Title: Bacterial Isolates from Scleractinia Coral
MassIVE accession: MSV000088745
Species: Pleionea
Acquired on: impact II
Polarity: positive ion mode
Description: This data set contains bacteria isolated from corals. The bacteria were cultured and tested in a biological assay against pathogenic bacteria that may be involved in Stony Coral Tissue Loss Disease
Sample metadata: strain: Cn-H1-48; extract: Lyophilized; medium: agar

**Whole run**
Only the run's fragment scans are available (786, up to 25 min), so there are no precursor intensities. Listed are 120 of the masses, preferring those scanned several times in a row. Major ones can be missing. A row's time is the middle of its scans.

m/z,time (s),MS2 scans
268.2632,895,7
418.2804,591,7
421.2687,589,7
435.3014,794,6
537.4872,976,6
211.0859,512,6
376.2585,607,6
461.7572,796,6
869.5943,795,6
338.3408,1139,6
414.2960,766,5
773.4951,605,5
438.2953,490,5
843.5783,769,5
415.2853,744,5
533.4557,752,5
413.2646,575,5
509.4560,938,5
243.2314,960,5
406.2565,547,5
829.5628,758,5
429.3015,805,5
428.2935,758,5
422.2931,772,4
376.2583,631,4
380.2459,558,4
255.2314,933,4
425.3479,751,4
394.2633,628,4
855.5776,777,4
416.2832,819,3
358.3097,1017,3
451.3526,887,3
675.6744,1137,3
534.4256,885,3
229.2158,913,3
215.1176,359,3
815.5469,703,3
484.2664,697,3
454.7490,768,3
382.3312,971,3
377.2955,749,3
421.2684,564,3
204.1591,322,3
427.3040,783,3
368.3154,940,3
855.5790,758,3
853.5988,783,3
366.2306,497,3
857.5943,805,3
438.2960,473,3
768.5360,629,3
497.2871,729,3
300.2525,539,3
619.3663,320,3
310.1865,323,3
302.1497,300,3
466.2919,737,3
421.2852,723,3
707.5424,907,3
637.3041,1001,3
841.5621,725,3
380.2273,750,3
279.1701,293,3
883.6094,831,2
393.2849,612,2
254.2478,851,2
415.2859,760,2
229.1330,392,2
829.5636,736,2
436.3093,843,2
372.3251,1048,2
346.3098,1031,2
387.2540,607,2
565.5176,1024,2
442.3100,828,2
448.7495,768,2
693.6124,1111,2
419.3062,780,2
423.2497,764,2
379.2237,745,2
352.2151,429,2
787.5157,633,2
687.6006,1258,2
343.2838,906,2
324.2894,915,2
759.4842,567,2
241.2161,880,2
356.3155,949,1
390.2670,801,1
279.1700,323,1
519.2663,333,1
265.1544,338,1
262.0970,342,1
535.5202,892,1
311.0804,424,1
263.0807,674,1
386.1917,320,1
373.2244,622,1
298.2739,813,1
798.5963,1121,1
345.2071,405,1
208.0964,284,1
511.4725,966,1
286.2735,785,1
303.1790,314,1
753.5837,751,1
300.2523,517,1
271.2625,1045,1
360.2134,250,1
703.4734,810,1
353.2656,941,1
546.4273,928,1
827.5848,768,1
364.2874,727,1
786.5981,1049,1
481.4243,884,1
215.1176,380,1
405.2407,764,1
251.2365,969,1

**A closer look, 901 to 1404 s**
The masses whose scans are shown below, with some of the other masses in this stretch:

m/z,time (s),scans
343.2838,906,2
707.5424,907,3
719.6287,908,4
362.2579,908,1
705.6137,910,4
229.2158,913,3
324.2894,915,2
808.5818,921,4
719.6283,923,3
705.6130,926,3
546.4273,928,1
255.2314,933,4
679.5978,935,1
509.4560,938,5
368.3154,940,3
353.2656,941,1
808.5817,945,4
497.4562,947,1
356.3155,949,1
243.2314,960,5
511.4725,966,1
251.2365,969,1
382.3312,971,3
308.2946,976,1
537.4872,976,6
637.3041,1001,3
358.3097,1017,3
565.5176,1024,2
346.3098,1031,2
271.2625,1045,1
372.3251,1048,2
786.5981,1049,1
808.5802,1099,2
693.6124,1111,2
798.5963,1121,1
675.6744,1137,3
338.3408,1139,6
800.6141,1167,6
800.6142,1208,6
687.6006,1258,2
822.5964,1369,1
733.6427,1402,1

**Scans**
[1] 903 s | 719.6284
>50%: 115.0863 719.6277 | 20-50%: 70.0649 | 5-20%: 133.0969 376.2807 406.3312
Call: Likely formula C44H82N2O5 ([M+H]+, ion C44H83N2O5+). Confidence 0.97.
Possible structures for C44H82N2O5 [M+H]+ (probability):
  CCCCCCCCC=CC(CCCCCCCCC(=O)NC(CCCN)C(=O)O)OC(=O)CCCCCCCC=CCCCCCCCCC 0.22
  CCCCCCCCC=CCCCCCCCC(CC(=O)NC(CCCN)C(=O)O)OC(=O)CCCCCCCC=CCCCCCCCCC (in silico) 0.03
  other 0.75
Fragment ions:
  m/z 70.0649 C4H8N+
  m/z 115.0863 C5H11N2O+
  m/z 133.0969 C5H13N2O2+
  m/z 406.3312 C25H44NO3+
  m/z 719.6277 C44H83N2O5+ (precursor)

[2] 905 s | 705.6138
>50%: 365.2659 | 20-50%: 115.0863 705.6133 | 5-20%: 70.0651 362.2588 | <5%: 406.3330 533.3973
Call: Ion formula C43H81N2O5+; adduct and structure open.

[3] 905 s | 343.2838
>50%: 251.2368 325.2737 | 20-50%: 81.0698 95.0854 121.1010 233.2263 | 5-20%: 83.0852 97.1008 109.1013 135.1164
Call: [M+H]+ of MG 17:1, C20H38O4. Confidence 0.96.
Fragment ions:
  m/z 81.0698 C6H9+
  m/z 83.0852 C6H11+
  m/z 95.0854 C7H11+
  m/z 97.1008 C7H13+
  m/z 109.1013 C8H13+
  m/z 121.1010 C9H13+
  m/z 135.1164 C10H15+
  m/z 233.2263 C17H29+
  m/z 251.2368 C17H31O+
  m/z 325.2737 C20H37O3+

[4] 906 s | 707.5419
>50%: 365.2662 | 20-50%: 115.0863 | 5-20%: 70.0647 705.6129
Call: Elutes with scan 3, and the two masses fit one molecule, C20H38O4, as [M+H]+ there and [2M+Na]+ here. [2M+Na]+ of MG 17:1, C20H38O4. This ion alone may not settle the call. Confidence 0.91.

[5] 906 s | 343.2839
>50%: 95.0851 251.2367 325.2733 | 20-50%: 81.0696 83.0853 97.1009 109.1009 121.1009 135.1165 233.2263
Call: [M+H]+ of MG 17:1, C20H38O4. Confidence 0.96.
Fragment ions:
  m/z 81.0696 C6H9+
  m/z 83.0853 C6H11+
  m/z 95.0851 C7H11+
  m/z 97.1009 C7H13+
  m/z 109.1009 C8H13+
  m/z 121.1009 C9H13+
  m/z 135.1165 C10H15+
  m/z 233.2263 C17H29+
  m/z 251.2367 C17H31O+
  m/z 325.2733 C20H37O3+

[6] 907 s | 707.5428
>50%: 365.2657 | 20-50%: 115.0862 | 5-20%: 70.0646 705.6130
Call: Comes out with scan 3, and the two masses fit one molecule, C20H38O4, as [M+H]+ there and [2M+Na]+ here. [2M+Na]+ of MG 17:1, C20H38O4. This ion alone may not settle the call. Confidence 0.91.
Fragment ions:
  m/z 365.2657 C20H38NaO4+

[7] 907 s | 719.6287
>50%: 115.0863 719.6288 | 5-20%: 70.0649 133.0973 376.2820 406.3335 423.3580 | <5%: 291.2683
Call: Likely formula C44H82N2O5 ([M+H]+, ion C44H83N2O5+). Confidence 0.98.
Possible structures for C44H82N2O5 [M+H]+ (probability):
  CCCCCCCCC=CC(CCCCCCCCC(=O)NC(CCCN)C(=O)O)OC(=O)CCCCCCCC=CCCCCCCCCC 0.22
  CCCCCCCCC=CCCCCCCCC(CC(=O)NC(CCCN)C(=O)O)OC(=O)CCCCCCCC=CCCCCCCCCC (in silico) 0.03
  other 0.75
Fragment ions:
  m/z 70.0649 C4H8N+
  m/z 115.0863 C5H11N2O+
  m/z 133.0973 C5H13N2O2+
  m/z 291.2683 C20H35O+
  m/z 376.2820 C23H38NO3+
  m/z 406.3335 C25H44NO3+
  m/z 423.3580 C25H47N2O3+
  m/z 719.6288 C44H83N2O5+ (precursor)

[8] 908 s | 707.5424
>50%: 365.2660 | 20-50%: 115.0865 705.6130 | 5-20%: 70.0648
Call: Elutes with scan 3, and together they fit one molecule, C20H38O4, as [M+H]+ there and [2M+Na]+ here. Probably MG 17:1, C20H38O4, as [2M+Na]+. This ion alone may not settle the call. Confidence 0.88.
Fragment ions:
  m/z 365.2660 C20H38NaO4+

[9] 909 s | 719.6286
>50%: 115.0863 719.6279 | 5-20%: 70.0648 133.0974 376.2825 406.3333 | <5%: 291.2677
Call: Likely formula C44H82N2O5 ([M+H]+, ion C44H83N2O5+). Confidence 0.97.
Possible structures for C44H82N2O5 [M+H]+ (probability):
  CCCCCCCCC=CC(CCCCCCCCC(=O)NC(CCCN)C(=O)O)OC(=O)CCCCCCCC=CCCCCCCCCC 0.22
  CCCCCCCCC=CCCCCCCCC(CC(=O)NC(CCCN)C(=O)O)OC(=O)CCCCCCCC=CCCCCCCCCC (in silico) 0.03
  other 0.75
Fragment ions:
  m/z 70.0648 C4H8N+
  m/z 115.0863 C5H11N2O+
  m/z 133.0974 C5H13N2O2+
  m/z 291.2677 C20H35O+
  m/z 376.2825 C23H38NO3+
  m/z 406.3333 C25H44NO3+
  m/z 719.6279 C44H83N2O5+ (precursor)

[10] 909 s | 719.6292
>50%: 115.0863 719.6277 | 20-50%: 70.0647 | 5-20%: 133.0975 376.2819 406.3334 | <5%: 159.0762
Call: Likely formula C44H82N2O5 ([M+H]+, ion C44H83N2O5+). Confidence 0.97.
Possible structures for C44H82N2O5 [M+H]+ (probability):
  CCCCCCCCC=CC(CCCCCCCCC(=O)NC(CCCN)C(=O)O)OC(=O)CCCCCCCC=CCCCCCCCCC 0.22
  CCCCCCCCC=CCCCCCCCC(CC(=O)NC(CCCN)C(=O)O)OC(=O)CCCCCCCC=CCCCCCCCCC (in silico) 0.03
  other 0.75
Fragment ions:
  m/z 70.0647 C4H8N+
  m/z 115.0863 C5H11N2O+
  m/z 133.0975 C5H13N2O2+
  m/z 159.0762 C6H11N2O3+
  m/z 406.3334 C25H44NO3+
  m/z 719.6277 C44H83N2O5+ (precursor)

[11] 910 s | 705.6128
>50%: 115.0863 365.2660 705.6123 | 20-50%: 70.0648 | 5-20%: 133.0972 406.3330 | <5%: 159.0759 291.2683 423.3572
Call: Likely formula C43H80N2O5 ([M+H]+, ion C43H81N2O5+). Confidence 0.98.
Possible structures for C43H80N2O5 [M+H]+ (probability):
  CCCCCCCCC=CCCCCCCCC(=O)OC(C=CCCCCCCCC)CCCCCCCCC(=O)NC(CCCN)C(=O)O 0.11
  CCCCCCC=CCC=CCCCCCCCCCC(=O)OC(CCCCCCCC)CCCCCCCC(=O)NC(CCCN)C(=O)O 0.06
  CCCCCCCCC=CCCCCCCCC(=O)OC(CCCCCCCC=CCCCCCCCC)CC(=O)NC(CCCN)C(=O)O (in silico) 0.04
  CCCCCCCCC=CCCCCCCCC(=O)OC(CCCC=CCCCCCCCC)CCCCCC(=O)NC(CCCN)C(=O)O (in silico) 0.04
  other 0.75
Fragment ions:
  m/z 70.0648 C4H8N+
  m/z 115.0863 C5H11N2O+
  m/z 133.0972 C5H13N2O2+
  m/z 159.0759 C6H11N2O3+
  m/z 291.2683 C20H35O+
  m/z 406.3330 C25H44NO3+
  m/z 423.3572 C25H47N2O3+
  m/z 705.6123 C43H81N2O5+ (precursor)

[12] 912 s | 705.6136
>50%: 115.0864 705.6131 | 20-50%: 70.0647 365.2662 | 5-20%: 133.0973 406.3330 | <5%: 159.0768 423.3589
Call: Likely formula C43H80N2O5 ([M+H]+, ion C43H81N2O5+). Confidence 0.98.
Possible structures for C43H80N2O5 [M+H]+ (probability):
  CCCCCCCCC=CCCCCCCCC(=O)OC(C=CCCCCCCCC)CCCCCCCCC(=O)NC(CCCN)C(=O)O 0.11
  CCCCCCC=CCC=CCCCCCCCCCC(=O)OC(CCCCCCCC)CCCCCCCC(=O)NC(CCCN)C(=O)O 0.06
  CCCCCCCCC=CCCCCCCCC(=O)OC(CCCCCCCC=CCCCCCCCC)CC(=O)NC(CCCN)C(=O)O (in silico) 0.04
  CCCCCCCCC=CCCCCCCCC(=O)OC(CCCC=CCCCCCCCC)CCCCCC(=O)NC(CCCN)C(=O)O (in silico) 0.04
  other 0.75
Fragment ions:
  m/z 70.0647 C4H8N+
  m/z 115.0864 C5H11N2O+
  m/z 133.0973 C5H13N2O2+
  m/z 159.0768 C6H11N2O3+
  m/z 365.2662 C22H37O4+
  m/z 406.3330 C25H44NO3+
  m/z 423.3589 C25H47N2O3+
  m/z 705.6131 C43H81N2O5+ (precursor)

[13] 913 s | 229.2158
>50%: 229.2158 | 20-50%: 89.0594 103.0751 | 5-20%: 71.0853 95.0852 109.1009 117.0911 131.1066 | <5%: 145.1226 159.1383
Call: Likely formula C14H28O2 ([M+H]+, ion C14H29O2+). Confidence 0.94.
Possible structures for C14H28O2 [M+H]+ (probability):
  Ethyl dodecanoate, CCCCCCCCCCCC(=O)OCC 0.08
  Myristic acid, CCCCCCCCCCCCCC(=O)O 0.07
  other 0.85
Fragment ions:
  m/z 71.0853 C5H11+
  m/z 95.0852 C7H11+
  m/z 103.0751 C5H11O2+
  m/z 109.1009 C8H13+
  m/z 117.0911 C6H13O2+
  m/z 131.1066 C7H15O2+
  m/z 145.1226 C8H17O2+
  m/z 159.1383 C9H19O2+
  m/z 229.2158 C14H29O2+ (precursor)

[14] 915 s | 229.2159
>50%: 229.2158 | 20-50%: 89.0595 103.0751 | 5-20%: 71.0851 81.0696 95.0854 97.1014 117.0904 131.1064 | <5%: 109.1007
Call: Likely formula C14H28O2 ([M+H]+, ion C14H29O2+). Confidence 0.96. Likely class: Fatty Acyls.
Possible structures for C14H28O2 [M+H]+ (probability):
  Ethyl dodecanoate, CCCCCCCCCCCC(=O)OCC 0.08
  Myristic acid, CCCCCCCCCCCCCC(=O)O 0.07
  other 0.85
Fragment ions:
  m/z 71.0851 C5H11+
  m/z 81.0696 C6H9+
  m/z 95.0854 C7H11+
  m/z 97.1014 C7H13+
  m/z 103.0751 C5H11O2+
  m/z 109.1007 C8H13+
  m/z 117.0904 C6H13O2+
  m/z 131.1064 C7H15O2+
  m/z 229.2158 C14H29O2+ (precursor)

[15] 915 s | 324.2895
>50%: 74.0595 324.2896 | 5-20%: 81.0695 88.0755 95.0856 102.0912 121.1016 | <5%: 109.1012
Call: A weak lead: NAE 18:2, C20H37NO2, [M+H]+. Confidence 0.57.
Fragment ions:
  m/z 74.0595 C3H8NO+
  m/z 81.0695 C6H9+
  m/z 88.0755 C4H10NO+
  m/z 95.0856 C7H11+
  m/z 102.0912 C5H12NO+
  m/z 109.1012 C8H13+
  m/z 121.1016 C9H13+
  m/z 324.2896 C20H38NO2+ (precursor)

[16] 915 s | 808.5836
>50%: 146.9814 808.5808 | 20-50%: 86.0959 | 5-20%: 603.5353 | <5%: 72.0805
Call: Likely formula C44H84NO8P ([M+Na]+, ion C44H84NNaO8P+). Confidence 0.81. Likely class: Glycerophospholipids.
Fragment ions:
  m/z 72.0805 C4H10N+
  m/z 86.0959 C5H12N+
  m/z 146.9814 C2H5NaO4P+
  m/z 808.5808 C44H84NNaO8P+ (precursor)

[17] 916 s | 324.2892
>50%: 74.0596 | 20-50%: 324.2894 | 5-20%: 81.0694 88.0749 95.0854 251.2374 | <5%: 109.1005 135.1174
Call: A weak lead: NAE 18:2, C20H37NO2, [M+H]+. Confidence 0.58.
Fragment ions:
  m/z 74.0596 C3H8NO+
  m/z 81.0694 C6H9+
  m/z 88.0749 C4H10NO+
  m/z 95.0854 C7H11+
  m/z 109.1005 C8H13+
  m/z 135.1174 C10H15+
  m/z 251.2374 C17H31O+
  m/z 324.2894 C20H38NO2+ (precursor)

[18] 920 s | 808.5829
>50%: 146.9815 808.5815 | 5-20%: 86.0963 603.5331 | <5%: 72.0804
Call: Probably PC 36:2, C44H84NO8P, as [M+Na]+. Confidence 0.81.
Fragment ions:
  m/z 72.0804 C4H10N+
  m/z 86.0963 C5H12N+
  m/z 146.9815 C2H5NaO4P+
  m/z 808.5815 C44H84NNaO8P+ (precursor)

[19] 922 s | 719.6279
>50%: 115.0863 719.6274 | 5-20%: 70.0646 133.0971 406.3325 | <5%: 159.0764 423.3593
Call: Likely formula C44H82N2O5 ([M+H]+, ion C44H83N2O5+). Confidence 0.99.
Possible structures for C44H82N2O5 [M+H]+ (probability):
  CCCCCCCCC=CC(CCCCCCCCC(=O)NC(CCCN)C(=O)O)OC(=O)CCCCCCCC=CCCCCCCCCC 0.22
  CCCCCCCCC=CCCCCCCCC(CC(=O)NC(CCCN)C(=O)O)OC(=O)CCCCCCCC=CCCCCCCCCC (in silico) 0.03
  other 0.75
Fragment ions:
  m/z 70.0646 C4H8N+
  m/z 115.0863 C5H11N2O+
  m/z 133.0971 C5H13N2O2+
  m/z 159.0764 C6H11N2O3+
  m/z 406.3325 C25H44NO3+
  m/z 423.3593 C25H47N2O3+
  m/z 719.6274 C44H83N2O5+ (precursor)

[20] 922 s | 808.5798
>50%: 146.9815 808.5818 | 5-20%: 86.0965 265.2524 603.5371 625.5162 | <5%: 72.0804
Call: A weak lead: PC 36:2, C44H84NO8P, [M+Na]+. This scan alone may not settle the call. Confidence 0.68.
Fragment ions:
  m/z 72.0804 C4H10N+
  m/z 86.0965 C5H12N+
  m/z 146.9815 C2H5NaO4P+
  m/z 265.2524 C18H33O+
  m/z 808.5818 C44H84NNaO8P+ (precursor)

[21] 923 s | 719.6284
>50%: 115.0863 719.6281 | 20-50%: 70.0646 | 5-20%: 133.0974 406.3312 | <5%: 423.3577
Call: Likely formula C44H82N2O5 ([M+H]+, ion C44H83N2O5+). Confidence 0.99.
Possible structures for C44H82N2O5 [M+H]+ (probability):
  CCCCCCCCC=CC(CCCCCCCCC(=O)NC(CCCN)C(=O)O)OC(=O)CCCCCCCC=CCCCCCCCCC 0.22
  CCCCCCCCC=CCCCCCCCC(CC(=O)NC(CCCN)C(=O)O)OC(=O)CCCCCCCC=CCCCCCCCCC (in silico) 0.03
  other 0.75
Fragment ions:
  m/z 70.0646 C4H8N+
  m/z 115.0863 C5H11N2O+
  m/z 133.0974 C5H13N2O2+
  m/z 406.3312 C25H44NO3+
  m/z 423.3577 C25H47N2O3+
  m/z 719.6281 C44H83N2O5+ (precursor)

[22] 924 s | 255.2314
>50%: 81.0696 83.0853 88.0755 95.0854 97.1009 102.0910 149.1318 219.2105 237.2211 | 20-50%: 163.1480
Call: Likely formula C16H30O2 ([M+H]+, ion C16H31O2+). Confidence 0.80.
Possible structures for C16H30O2 [M+H]+ (probability):
  5-hexadecanolide, CCCCCCCCCCCC1CCCC(=O)O1 0.08
  5-Dodecyldihydro-2(3H)-furanone, CCCCCCCCCCCCC1CCC(=O)O1 0.04
  6-isopentyl-9-methyl-5-decenoic acid, CC(C)CCC(=CCCCC(=O)O)CCC(C)C 0.03
  other 0.85
Fragment ions:
  m/z 81.0696 C6H9+
  m/z 83.0853 C6H11+
  m/z 95.0854 C7H11+
  m/z 97.1009 C7H13+
  m/z 219.2105 C16H27+
  m/z 237.2211 C16H29O+

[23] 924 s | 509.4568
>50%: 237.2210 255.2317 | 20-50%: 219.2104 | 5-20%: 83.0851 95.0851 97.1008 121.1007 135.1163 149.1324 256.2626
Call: Comes out with scan 22, and the two masses fit one molecule, C16H30O2, as [M+H]+ there and [2M+H]+ here. That would make the ion C32H61O4+.
Fragment ions:
  m/z 83.0851 C6H11+
  m/z 95.0851 C7H11+
  m/z 97.1008 C7H13+
  m/z 121.1007 C9H13+
  m/z 135.1163 C10H15+
  m/z 149.1324 C11H17+
  m/z 219.2104 C16H27+
  m/z 237.2210 C16H29O+
  m/z 255.2317 C16H31O2+

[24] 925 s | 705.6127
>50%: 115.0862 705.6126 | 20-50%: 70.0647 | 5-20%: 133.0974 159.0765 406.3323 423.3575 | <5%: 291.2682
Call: Likely formula C43H80N2O5 ([M+H]+, ion C43H81N2O5+). Confidence 0.99.
Possible structures for C43H80N2O5 [M+H]+ (probability):
  CCCCCCCCC=CCCCCCCCC(=O)OC(C=CCCCCCCCC)CCCCCCCCC(=O)NC(CCCN)C(=O)O 0.17
  CCCCCCCCC=CCCCCCCCC(=O)OC(CCCCCCCC=CCCCCCCCC)CC(=O)NC(CCCN)C(=O)O (in silico) 0.08
  CCCCCCC=CCC=CCCCCCCCCCC(=O)OC(CCCCCCCC)CCCCCCCC(=O)NC(CCCN)C(=O)O 0.04
  other 0.71
Fragment ions:
  m/z 70.0647 C4H8N+
  m/z 115.0862 C5H11N2O+
  m/z 133.0974 C5H13N2O2+
  m/z 159.0765 C6H11N2O3+
  m/z 291.2682 C20H35O+
  m/z 406.3323 C25H44NO3+
  m/z 423.3575 C25H47N2O3+
  m/z 705.6126 C43H81N2O5+ (precursor)

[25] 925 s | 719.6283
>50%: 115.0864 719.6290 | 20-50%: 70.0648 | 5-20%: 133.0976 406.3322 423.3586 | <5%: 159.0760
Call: Likely formula C44H82N2O5 ([M+H]+, ion C44H83N2O5+). Confidence 0.99.
Possible structures for C44H82N2O5 [M+H]+ (probability):
  CCCCCCCCC=CC(CCCCCCCCC(=O)NC(CCCN)C(=O)O)OC(=O)CCCCCCCC=CCCCCCCCCC 0.22
  CCCCCCCCC=CCCCCCCCC(CC(=O)NC(CCCN)C(=O)O)OC(=O)CCCCCCCC=CCCCCCCCCC (in silico) 0.03
  other 0.75
Fragment ions:
  m/z 70.0648 C4H8N+
  m/z 115.0864 C5H11N2O+
  m/z 133.0976 C5H13N2O2+
  m/z 159.0760 C6H11N2O3+
  m/z 406.3322 C25H44NO3+
  m/z 423.3586 C25H47N2O3+
  m/z 719.6290 C44H83N2O5+ (precursor)

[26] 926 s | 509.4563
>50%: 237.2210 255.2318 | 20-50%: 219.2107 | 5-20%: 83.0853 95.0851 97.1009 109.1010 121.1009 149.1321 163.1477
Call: Appears at about the same time as scan 22, and the two masses fit one molecule, C16H30O2, as [M+H]+ there and [2M+H]+ here. That would make the ion C32H61O4+.
Fragment ions:
  m/z 83.0853 C6H11+
  m/z 95.0851 C7H11+
  m/z 97.1009 C7H13+
  m/z 109.1010 C8H13+
  m/z 121.1009 C9H13+
  m/z 149.1321 C11H17+
  m/z 163.1477 C12H19+
  m/z 219.2107 C16H27+
  m/z 237.2210 C16H29O+
  m/z 255.2318 C16H31O2+

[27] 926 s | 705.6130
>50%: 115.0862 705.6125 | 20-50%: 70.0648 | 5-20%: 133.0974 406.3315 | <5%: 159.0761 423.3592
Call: Likely formula C43H80N2O5 ([M+H]+, ion C43H81N2O5+). Confidence 0.99.
Possible structures for C43H80N2O5 [M+H]+ (probability):
  CCCCCCCCC=CCCCCCCCC(=O)OC(C=CCCCCCCCC)CCCCCCCCC(=O)NC(CCCN)C(=O)O 0.17
  CCCCCCCCC=CCCCCCCCC(=O)OC(CCCCCCCC=CCCCCCCCC)CC(=O)NC(CCCN)C(=O)O (in silico) 0.08
  CCCCCCC=CCC=CCCCCCCCCCC(=O)OC(CCCCCCCC)CCCCCCCC(=O)NC(CCCN)C(=O)O 0.04
  other 0.71
Fragment ions:
  m/z 70.0648 C4H8N+
  m/z 115.0862 C5H11N2O+
  m/z 133.0974 C5H13N2O2+
  m/z 159.0761 C6H11N2O3+
  m/z 406.3315 C25H44NO3+
  m/z 423.3592 C25H47N2O3+
  m/z 705.6125 C43H81N2O5+ (precursor)

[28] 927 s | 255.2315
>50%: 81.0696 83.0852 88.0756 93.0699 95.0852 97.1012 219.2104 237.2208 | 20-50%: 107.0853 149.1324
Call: Likely formula C16H30O2 ([M+H]+, ion C16H31O2+). Confidence 0.82.
Possible structures for C16H30O2 [M+H]+ (probability):
  5-hexadecanolide, CCCCCCCCCCCC1CCCC(=O)O1 0.08
  5-Dodecyldihydro-2(3H)-furanone, CCCCCCCCCCCCC1CCC(=O)O1 0.04
  6-isopentyl-9-methyl-5-decenoic acid, CC(C)CCC(=CCCCC(=O)O)CCC(C)C 0.03
  other 0.85
Fragment ions:
  m/z 81.0696 C6H9+
  m/z 83.0852 C6H11+
  m/z 93.0699 C7H9+
  m/z 95.0852 C7H11+
  m/z 97.1012 C7H13+
  m/z 107.0853 C8H11+
  m/z 219.2104 C16H27+
  m/z 237.2208 C16H29O+

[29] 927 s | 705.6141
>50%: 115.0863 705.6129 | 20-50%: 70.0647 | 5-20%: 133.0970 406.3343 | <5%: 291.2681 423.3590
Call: Likely formula C43H80N2O5 ([M+H]+, ion C43H81N2O5+). Confidence 0.99.
Possible structures for C43H80N2O5 [M+H]+ (probability):
  CCCCCCCCC=CCCCCCCCC(=O)OC(C=CCCCCCCCC)CCCCCCCCC(=O)NC(CCCN)C(=O)O 0.17
  CCCCCCCCC=CCCCCCCCC(=O)OC(CCCCCCCC=CCCCCCCCC)CC(=O)NC(CCCN)C(=O)O (in silico) 0.08
  CCCCCCC=CCC=CCCCCCCCCCC(=O)OC(CCCCCCCC)CCCCCCCC(=O)NC(CCCN)C(=O)O 0.04
  other 0.71
Fragment ions:
  m/z 70.0647 C4H8N+
  m/z 115.0863 C5H11N2O+
  m/z 133.0970 C5H13N2O2+
  m/z 291.2681 C20H35O+
  m/z 423.3590 C25H47N2O3+
  m/z 705.6129 C43H81N2O5+ (precursor)

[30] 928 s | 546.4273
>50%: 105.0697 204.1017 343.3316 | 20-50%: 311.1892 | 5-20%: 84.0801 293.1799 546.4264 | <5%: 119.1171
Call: Fragments with one fitting formula: 105.0697 C8H9+, 84.0801 C5H10N+.

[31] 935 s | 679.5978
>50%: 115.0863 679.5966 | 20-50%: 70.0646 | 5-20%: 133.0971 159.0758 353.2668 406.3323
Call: Likely formula C41H78N2O5 ([M+H]+, ion C41H79N2O5+). Confidence 0.96.
Fragment ions:
  m/z 70.0646 C4H8N+
  m/z 115.0863 C5H11N2O+
  m/z 133.0971 C5H13N2O2+
  m/z 159.0758 C6H11N2O3+
  m/z 353.2668 C21H37O4+
  m/z 406.3323 C25H44NO3+
  m/z 679.5966 C41H79N2O5+ (precursor)

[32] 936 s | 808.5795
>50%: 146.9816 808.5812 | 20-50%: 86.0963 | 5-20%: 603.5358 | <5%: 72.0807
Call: Probably PC 36:2, C44H84NO8P, as [M+Na]+. Confidence 0.81.
Fragment ions:
  m/z 72.0807 C4H10N+
  m/z 86.0963 C5H12N+
  m/z 146.9816 C2H5NaO4P+
  m/z 808.5812 C44H84NNaO8P+ (precursor)

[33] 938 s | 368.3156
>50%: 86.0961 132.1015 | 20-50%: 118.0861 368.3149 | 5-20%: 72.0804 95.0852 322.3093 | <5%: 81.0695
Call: Tentative: FA 16:1 amide of leucine (C22H41NO3, [M+H]+).
Fragment ions:
  m/z 81.0695 C6H9+
  m/z 86.0961 C5H12N+
  m/z 95.0852 C7H11+
  m/z 132.1015 C6H14NO2+
  m/z 322.3093 C21H40NO+
  m/z 368.3149 C22H42NO3+ (precursor)

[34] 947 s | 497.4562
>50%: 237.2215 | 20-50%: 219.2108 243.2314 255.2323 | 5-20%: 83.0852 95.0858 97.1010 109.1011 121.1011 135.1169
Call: Ion formula C31H61O4+; adduct and structure open. Confidence 0.98. Likely class: Fatty Acyls.
Fragment ions:
  m/z 83.0852 C6H11+
  m/z 95.0858 C7H11+
  m/z 97.1010 C7H13+
  m/z 109.1011 C8H13+
  m/z 121.1011 C9H13+
  m/z 135.1169 C10H15+
  m/z 219.2108 C16H27+
  m/z 237.2215 C16H29O+
  m/z 243.2314 C15H31O2+
  m/z 255.2323 C16H31O2+

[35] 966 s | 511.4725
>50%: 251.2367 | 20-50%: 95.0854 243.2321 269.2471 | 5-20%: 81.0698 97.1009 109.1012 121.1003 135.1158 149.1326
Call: Ion formula C32H63O4+; adduct and structure open. Confidence 0.99.
Fragment ions:
  m/z 81.0698 C6H9+
  m/z 95.0854 C7H11+
  m/z 97.1009 C7H13+
  m/z 109.1012 C8H13+
  m/z 121.1003 C9H13+
  m/z 135.1158 C10H15+
  m/z 149.1326 C11H17+
  m/z 243.2321 C15H31O2+
  m/z 251.2367 C17H31O+
  m/z 269.2471 C17H33O2+

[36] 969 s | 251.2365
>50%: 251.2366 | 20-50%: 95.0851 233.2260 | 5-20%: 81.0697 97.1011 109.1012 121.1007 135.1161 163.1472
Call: Ion formula C17H31O+; adduct and structure open. Confidence 1.00.
Fragment ions:
  m/z 81.0697 C6H9+
  m/z 95.0851 C7H11+
  m/z 97.1011 C7H13+
  m/z 109.1012 C8H13+
  m/z 121.1007 C9H13+
  m/z 135.1161 C10H15+
  m/z 163.1472 C12H19+
  m/z 233.2260 C17H29+
  m/z 251.2366 C17H31O+ (precursor)

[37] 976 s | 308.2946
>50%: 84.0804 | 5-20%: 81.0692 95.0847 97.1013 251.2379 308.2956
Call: Likely formula C20H37NO ([M+H]+, ion C20H38NO+). Confidence 0.89.
Fragment ions:
  m/z 81.0692 C6H9+
  m/z 84.0804 C5H10N+
  m/z 95.0847 C7H11+
  m/z 97.1013 C7H13+
  m/z 251.2379 C17H31O+
  m/z 308.2956 C20H38NO+ (precursor)

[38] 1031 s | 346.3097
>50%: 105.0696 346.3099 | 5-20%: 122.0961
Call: Likely formula C23H39NO ([M+H]+, ion C23H40NO+). Confidence 1.00.
Fragment ions:
  m/z 105.0696 C8H9+
  m/z 122.0961 C8H12N+
  m/z 346.3099 C23H40NO+ (precursor)

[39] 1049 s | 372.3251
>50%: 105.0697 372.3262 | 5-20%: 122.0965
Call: Likely formula C25H41NO ([M+H]+, ion C25H42NO+). Confidence 0.97. Likely class: Benzene and substituted derivatives.
Fragment ions:
  m/z 105.0697 C8H9+
  m/z 122.0965 C8H12N+
  m/z 372.3262 C25H42NO+ (precursor)

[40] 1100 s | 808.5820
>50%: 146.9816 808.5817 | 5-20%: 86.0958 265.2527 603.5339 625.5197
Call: Likely formula C44H84NO8P ([M+Na]+, ion C44H84NNaO8P+). Confidence 0.82.
Fragment ions:
  m/z 86.0958 C5H12N+
  m/z 146.9816 C2H5NaO4P+
  m/z 265.2527 C18H33O+
  m/z 808.5817 C44H84NNaO8P+ (precursor)

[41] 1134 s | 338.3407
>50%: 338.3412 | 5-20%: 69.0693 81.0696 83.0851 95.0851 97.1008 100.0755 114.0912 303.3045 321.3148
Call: Ion formula C22H44NO+; adduct and structure open. May be an in-source fragment. Confidence 1.00.
Fragment ions:
  m/z 69.0693 C5H9+
  m/z 81.0696 C6H9+
  m/z 83.0851 C6H11+
  m/z 95.0851 C7H11+
  m/z 97.1008 C7H13+
  m/z 100.0755 C5H10NO+
  m/z 114.0912 C6H12NO+
  m/z 303.3045 C22H39+
  m/z 321.3148 C22H41O+
  m/z 338.3412 C22H44NO+ (precursor)

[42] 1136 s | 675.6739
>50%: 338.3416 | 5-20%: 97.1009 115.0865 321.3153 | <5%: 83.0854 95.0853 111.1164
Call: Ion formula C44H87N2O2+; adduct and structure open. Confidence 0.99.
Fragment ions:
  m/z 83.0854 C6H11+
  m/z 95.0853 C7H11+
  m/z 97.1009 C7H13+
  m/z 111.1164 C8H15+
  m/z 115.0865 C5H11N2O+
  m/z 321.3153 C22H41O+
  m/z 338.3416 C22H44NO+

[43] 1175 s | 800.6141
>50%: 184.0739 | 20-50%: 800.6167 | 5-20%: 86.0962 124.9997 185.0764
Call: Ion formula C45H87NO8P+; adduct and structure open. Confidence 1.00.
Fragment ions:
  m/z 86.0962 C5H12N+
  m/z 124.9997 C2H6O4P+
  m/z 184.0739 C5H15NO4P+
  m/z 800.6167 C45H87NO8P+ (precursor)

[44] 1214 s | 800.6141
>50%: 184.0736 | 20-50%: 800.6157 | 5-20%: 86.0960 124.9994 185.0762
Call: Ion formula C45H87NO8P+; adduct and structure open. Confidence 1.00. Likely class: Glycerophospholipids.
Fragment ions:
  m/z 86.0960 C5H12N+
  m/z 124.9994 C2H6O4P+
  m/z 184.0736 C5H15NO4P+
  m/z 800.6157 C45H87NO8P+ (precursor)

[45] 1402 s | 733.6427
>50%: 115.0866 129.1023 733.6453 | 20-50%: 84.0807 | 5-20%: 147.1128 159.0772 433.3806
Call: Likely formula C45H84N2O5 ([M+H]+, ion C45H85N2O5+). Confidence 0.95. Likely class: Carboxylic acids and derivatives.
Fragment ions:
  m/z 84.0807 C5H10N+
  m/z 115.0866 C5H11N2O+
  m/z 129.1023 C6H13N2O+
  m/z 147.1128 C6H15N2O2+
  m/z 159.0772 C6H11N2O3+
  m/z 433.3806 C27H49N2O2+
  m/z 733.6453 C45H85N2O5+ (precursor)

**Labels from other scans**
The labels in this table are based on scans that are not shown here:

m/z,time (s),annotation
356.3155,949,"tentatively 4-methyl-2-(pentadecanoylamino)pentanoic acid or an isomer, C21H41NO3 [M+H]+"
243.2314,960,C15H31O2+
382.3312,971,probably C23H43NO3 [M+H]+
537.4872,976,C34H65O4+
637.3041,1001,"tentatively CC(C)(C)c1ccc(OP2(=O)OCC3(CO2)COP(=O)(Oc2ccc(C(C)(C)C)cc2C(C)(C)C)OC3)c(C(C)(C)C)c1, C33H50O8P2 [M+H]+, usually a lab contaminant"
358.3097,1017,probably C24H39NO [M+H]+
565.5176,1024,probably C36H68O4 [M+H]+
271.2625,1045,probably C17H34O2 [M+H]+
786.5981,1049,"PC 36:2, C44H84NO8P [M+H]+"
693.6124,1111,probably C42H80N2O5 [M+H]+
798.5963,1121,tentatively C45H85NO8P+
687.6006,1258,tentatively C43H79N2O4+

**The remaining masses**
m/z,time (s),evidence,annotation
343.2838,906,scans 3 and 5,"MG 17:1, C20H38O4 [M+H]+"
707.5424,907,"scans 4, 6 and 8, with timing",probably [2M+Na]+ of the molecule that gives 343.2838 (MG 17:1)
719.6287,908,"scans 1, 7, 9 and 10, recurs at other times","probably C44H82N2O5 [M+H]+ (perhaps background, or a peak's tail)"
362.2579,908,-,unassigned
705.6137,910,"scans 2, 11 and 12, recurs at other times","probably C43H80N2O5 [M+H]+ (perhaps background, or a peak's tail)"
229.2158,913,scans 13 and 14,probably C14H28O2 [M+H]+
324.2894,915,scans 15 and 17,"tentatively NAE 18:2, C20H37NO2 [M+H]+"
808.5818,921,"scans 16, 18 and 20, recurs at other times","likely PC 36:2, C44H84NO8P [M+Na]+ (perhaps background, or a peak's tail)"
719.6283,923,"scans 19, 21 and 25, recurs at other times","probably C44H82N2O5 [M+H]+ (perhaps background, or a peak's tail)"
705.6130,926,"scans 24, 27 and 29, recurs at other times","probably C43H80N2O5 [M+H]+ (perhaps background, or a peak's tail)"
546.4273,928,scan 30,unassigned
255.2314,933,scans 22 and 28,probably C16H30O2 [M+H]+
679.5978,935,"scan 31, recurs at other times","probably C41H78N2O5 [M+H]+ (perhaps background, or a peak's tail)"
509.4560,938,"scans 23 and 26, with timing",probably [2M+H]+ of the molecule that gives 255.2314 (C16H30O2)
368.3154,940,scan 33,"tentatively FA 16:1 amide of leucine or an isomer, C22H41NO3 [M+H]+"
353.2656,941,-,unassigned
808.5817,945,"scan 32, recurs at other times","likely PC 36:2, C44H84NO8P [M+Na]+ (perhaps background, or a peak's tail)"
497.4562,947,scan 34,C31H61O4+
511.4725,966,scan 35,C32H63O4+
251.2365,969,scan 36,C17H31O+
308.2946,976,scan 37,probably C20H37NO [M+H]+
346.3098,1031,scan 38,probably C23H39NO [M+H]+
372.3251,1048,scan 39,probably C25H41NO [M+H]+
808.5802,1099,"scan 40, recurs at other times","probably C44H84NO8P [M+Na]+ (perhaps background, or a peak's tail)"
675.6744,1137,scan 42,C44H87N2O2+
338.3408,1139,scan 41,C22H44NO+
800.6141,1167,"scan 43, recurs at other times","C45H87NO8P+ (perhaps background, or a peak's tail)"
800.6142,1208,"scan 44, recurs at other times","C45H87NO8P+ (perhaps background, or a peak's tail)"
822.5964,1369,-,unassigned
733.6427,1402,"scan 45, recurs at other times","probably C45H84N2O5 [M+H]+ (perhaps background, or a peak's tail)"

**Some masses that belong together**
- At 906 s, 2 masses probably come from one molecule, MG 17:1 (C20H38O4): 343.2838 [M+H]+ and 707.5424 [2M+Na]+.
- At 933 s, 2 masses probably come from one molecule, C16H30O2: 255.2314 [M+H]+ and 509.4560 [2M+H]+.